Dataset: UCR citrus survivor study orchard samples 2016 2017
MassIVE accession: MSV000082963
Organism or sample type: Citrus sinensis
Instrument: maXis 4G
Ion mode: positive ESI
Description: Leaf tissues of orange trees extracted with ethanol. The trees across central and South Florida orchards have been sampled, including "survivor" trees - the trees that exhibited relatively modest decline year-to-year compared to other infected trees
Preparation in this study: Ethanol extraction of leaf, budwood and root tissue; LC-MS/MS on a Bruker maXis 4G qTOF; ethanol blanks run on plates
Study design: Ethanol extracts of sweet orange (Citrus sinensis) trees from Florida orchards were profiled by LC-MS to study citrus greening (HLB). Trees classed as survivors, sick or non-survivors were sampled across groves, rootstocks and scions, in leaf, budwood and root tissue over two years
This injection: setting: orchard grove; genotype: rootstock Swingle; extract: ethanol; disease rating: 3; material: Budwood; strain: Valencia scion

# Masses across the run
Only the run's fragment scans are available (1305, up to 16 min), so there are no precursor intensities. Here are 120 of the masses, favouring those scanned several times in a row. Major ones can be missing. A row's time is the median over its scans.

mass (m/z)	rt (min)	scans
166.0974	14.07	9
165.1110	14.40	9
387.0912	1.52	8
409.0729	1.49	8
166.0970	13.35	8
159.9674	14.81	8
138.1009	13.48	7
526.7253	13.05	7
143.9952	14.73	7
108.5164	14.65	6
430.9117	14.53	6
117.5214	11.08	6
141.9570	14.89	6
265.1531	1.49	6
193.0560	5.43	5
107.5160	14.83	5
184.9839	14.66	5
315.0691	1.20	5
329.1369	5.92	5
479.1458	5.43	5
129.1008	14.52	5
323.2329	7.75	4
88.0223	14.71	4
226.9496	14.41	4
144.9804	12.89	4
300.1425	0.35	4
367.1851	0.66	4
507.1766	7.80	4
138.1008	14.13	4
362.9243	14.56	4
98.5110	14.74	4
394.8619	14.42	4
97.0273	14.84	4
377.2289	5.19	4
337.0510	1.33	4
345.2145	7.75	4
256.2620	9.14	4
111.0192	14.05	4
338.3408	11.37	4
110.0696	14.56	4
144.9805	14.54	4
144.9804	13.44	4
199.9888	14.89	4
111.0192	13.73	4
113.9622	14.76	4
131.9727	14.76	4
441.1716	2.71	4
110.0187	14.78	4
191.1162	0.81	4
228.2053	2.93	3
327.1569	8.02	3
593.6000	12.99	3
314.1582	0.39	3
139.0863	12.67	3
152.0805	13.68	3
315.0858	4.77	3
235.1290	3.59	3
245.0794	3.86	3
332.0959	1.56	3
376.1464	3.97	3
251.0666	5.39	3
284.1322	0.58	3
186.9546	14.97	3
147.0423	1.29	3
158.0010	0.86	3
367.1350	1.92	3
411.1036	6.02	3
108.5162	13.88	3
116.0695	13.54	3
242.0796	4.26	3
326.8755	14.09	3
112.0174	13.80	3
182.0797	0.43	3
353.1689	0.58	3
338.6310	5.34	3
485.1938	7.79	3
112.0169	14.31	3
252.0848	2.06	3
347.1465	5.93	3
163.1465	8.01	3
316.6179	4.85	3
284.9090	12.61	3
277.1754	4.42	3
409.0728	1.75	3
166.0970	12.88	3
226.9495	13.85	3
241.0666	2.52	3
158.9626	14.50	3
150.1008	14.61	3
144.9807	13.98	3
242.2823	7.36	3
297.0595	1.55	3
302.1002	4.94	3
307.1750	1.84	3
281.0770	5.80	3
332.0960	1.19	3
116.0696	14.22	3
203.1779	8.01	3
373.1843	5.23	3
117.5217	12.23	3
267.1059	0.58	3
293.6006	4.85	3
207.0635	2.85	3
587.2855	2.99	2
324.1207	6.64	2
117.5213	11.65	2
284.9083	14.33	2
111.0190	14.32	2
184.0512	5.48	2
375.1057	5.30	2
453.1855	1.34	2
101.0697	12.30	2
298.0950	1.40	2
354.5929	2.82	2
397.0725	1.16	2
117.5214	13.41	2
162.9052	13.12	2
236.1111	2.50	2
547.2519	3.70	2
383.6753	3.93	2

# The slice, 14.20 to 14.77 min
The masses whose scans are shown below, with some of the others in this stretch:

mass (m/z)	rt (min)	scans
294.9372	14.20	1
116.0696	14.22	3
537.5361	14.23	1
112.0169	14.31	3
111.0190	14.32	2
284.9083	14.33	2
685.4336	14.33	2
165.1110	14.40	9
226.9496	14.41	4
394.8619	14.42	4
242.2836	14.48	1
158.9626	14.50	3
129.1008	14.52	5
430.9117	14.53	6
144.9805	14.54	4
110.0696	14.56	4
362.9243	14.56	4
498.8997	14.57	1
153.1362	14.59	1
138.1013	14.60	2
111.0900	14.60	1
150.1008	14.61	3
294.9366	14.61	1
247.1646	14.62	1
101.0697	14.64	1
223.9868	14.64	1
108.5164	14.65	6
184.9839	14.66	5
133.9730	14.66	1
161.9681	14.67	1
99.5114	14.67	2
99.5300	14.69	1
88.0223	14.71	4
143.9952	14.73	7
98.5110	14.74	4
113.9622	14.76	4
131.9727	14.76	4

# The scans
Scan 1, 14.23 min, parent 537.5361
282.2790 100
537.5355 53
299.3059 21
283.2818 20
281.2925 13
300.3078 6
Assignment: [M+H]+ of C34H68N2O2; a weak lead is N-[2-(hexadecanoylamino)ethyl]hexadecanamide, CCCCCCCCCCCCCCCC(=O)NCCNC(=O)CCCCCCCCCCCCCCC or something close to it. Estimated probability 0.68. Class: Fatty Acyls.
Peak formulas, by exact mass:
- 281.2925 C18H37N2+
- 282.2790 C18H36NO+
- 299.3059 C18H39N2O+
- 537.5355 precursor

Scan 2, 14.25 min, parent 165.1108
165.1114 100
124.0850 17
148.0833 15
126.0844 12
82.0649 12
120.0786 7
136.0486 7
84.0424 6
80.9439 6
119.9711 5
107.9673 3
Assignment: Mass differences fit NH3 to 148.0833. Fragments with one fitting formula: 82.0649 C5H8N+.

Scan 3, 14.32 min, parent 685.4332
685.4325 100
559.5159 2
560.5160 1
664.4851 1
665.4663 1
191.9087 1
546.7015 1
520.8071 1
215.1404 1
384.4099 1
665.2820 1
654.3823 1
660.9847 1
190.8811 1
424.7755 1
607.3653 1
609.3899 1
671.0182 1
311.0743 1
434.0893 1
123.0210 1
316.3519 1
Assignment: Tentative composition C42H63NaO4P+. This ion alone may not settle the call.

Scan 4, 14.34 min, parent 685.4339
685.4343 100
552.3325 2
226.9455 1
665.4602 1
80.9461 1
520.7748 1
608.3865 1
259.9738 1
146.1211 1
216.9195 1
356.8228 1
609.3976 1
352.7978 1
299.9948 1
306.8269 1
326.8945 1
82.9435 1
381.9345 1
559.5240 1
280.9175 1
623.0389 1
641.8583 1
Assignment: Ion formula C42H63NaO4P+; adduct and structure open. This ion alone may not settle the call.

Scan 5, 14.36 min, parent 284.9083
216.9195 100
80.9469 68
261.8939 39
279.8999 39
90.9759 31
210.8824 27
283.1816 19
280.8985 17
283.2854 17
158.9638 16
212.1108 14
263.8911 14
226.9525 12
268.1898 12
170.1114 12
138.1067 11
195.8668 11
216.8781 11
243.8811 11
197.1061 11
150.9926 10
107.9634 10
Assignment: Tentative composition C8HN2O4S3+. Some main peaks are unassigned, so the spectrum may be mixed.

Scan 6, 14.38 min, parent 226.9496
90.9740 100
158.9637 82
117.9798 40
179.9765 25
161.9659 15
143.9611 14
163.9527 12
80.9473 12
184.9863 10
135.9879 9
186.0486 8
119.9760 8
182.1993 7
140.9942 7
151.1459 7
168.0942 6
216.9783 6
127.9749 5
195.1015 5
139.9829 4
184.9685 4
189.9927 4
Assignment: Reads as salt cluster ion. A better scan would help confirm this. Estimated probability 0.76.

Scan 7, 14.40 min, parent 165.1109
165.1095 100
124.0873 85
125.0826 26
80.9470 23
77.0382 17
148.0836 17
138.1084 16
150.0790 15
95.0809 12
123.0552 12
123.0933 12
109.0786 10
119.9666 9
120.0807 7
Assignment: Tentative composition C6H14N4Na+. The call may need more than this one scan.

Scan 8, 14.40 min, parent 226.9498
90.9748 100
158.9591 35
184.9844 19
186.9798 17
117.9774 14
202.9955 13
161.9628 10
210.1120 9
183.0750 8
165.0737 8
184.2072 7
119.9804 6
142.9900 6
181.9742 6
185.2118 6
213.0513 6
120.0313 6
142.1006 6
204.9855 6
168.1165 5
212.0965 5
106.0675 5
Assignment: Reads as salt cluster ion. A better scan would help confirm this. Estimated probability 0.78.

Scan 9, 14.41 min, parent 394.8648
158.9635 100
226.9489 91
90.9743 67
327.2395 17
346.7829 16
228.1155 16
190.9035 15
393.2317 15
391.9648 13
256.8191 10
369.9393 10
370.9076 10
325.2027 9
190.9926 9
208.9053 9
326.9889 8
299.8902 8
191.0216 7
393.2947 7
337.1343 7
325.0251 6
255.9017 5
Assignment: Reads as inorganic or metal-containing ion. Estimated probability 0.80.

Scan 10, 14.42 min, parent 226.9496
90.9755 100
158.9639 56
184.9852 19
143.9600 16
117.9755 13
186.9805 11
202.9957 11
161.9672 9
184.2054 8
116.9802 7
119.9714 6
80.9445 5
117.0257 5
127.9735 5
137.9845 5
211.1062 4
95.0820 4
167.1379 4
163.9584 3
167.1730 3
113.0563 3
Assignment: Reads as salt cluster ion. Estimated probability 0.80.

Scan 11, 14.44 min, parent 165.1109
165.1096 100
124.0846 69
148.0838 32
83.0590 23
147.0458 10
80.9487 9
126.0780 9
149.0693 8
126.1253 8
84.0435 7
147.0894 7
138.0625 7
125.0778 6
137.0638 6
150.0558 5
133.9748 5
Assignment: Tentative composition C6H14N4Na+. The call may need more than this one scan. Estimated probability 0.70.
Peak formulas, by exact mass:
- 124.0846 C4H11N3Na+ (C2H3N lost)
- 148.0838 C6H11N3Na+ (NH3 lost)
- 165.1096 precursor

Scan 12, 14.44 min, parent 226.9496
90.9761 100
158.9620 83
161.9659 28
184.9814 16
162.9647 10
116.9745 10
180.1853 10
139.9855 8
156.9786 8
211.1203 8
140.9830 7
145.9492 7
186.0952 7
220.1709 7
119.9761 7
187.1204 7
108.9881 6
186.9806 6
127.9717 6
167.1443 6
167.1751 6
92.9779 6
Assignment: Reads as salt cluster ion. Estimated probability 0.80.

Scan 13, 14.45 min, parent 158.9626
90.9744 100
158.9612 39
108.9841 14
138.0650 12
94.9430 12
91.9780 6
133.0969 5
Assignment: Reads as salt cluster ion. Estimated probability 0.97.

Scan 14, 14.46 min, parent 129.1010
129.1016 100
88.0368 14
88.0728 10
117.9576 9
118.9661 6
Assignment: Ion formula C6H13N2O+; adduct and structure open. A better scan would help confirm this.

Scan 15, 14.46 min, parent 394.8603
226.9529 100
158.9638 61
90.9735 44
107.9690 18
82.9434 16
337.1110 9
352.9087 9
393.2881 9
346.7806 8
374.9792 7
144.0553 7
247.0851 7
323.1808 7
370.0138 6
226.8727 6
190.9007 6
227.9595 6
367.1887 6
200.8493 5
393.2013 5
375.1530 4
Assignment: Reads as inorganic or metal-containing ion. Estimated probability 0.80.

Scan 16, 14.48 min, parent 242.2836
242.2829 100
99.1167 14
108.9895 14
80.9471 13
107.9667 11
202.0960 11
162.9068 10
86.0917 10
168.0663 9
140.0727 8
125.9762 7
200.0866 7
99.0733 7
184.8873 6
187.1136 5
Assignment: Tentative composition C16H36N+.

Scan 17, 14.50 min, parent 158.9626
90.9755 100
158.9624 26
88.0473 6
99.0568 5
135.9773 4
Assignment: Reads as salt cluster ion. A better scan would help confirm this. Estimated probability 0.95.

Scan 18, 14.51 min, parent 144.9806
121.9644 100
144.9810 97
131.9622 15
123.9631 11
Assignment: Reads as inorganic or metal-containing ion. Estimated probability 0.80.

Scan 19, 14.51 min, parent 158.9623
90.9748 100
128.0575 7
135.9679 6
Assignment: Reads as salt cluster ion. A better scan would help confirm this. Estimated probability 0.92.

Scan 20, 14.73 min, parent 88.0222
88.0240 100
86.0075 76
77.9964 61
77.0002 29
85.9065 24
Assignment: Ion formula C3H6NS+; adduct and structure open. A better scan would help confirm this.

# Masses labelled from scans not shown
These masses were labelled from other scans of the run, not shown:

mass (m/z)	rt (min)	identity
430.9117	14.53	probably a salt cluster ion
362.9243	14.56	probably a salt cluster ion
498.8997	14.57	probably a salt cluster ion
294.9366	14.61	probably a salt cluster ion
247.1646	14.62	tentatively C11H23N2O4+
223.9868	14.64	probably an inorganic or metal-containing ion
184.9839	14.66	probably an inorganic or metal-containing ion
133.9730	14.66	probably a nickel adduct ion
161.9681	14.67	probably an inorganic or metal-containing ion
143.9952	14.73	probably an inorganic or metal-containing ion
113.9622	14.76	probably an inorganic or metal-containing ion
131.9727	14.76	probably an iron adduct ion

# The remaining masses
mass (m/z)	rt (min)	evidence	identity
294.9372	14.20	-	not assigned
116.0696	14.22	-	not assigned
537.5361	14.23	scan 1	tentatively N-[2-(hexadecanoylamino)ethyl]hexadecanamide or an isomer, C34H68N2O2 [M+H]+, usually a lab contaminant
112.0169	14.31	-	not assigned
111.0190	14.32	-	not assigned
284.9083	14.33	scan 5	tentatively C8HN2O4S3+ (the spectrum may be mixed)
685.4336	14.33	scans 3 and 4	tentatively C42H63NaO4P+
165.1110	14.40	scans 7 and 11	tentatively C6H14N4Na+
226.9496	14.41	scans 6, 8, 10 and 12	probably a salt cluster ion
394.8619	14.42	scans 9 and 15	probably an inorganic or metal-containing ion
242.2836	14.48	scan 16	tentatively C16H36N+
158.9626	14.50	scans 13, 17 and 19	probably a salt cluster ion
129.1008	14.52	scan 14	probably C6H13N2O+
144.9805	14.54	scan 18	probably an inorganic or metal-containing ion
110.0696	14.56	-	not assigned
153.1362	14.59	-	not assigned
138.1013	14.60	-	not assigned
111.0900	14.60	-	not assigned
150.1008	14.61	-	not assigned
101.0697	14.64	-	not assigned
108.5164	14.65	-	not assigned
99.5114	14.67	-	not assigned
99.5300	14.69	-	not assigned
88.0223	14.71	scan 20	probably C3H6NS+
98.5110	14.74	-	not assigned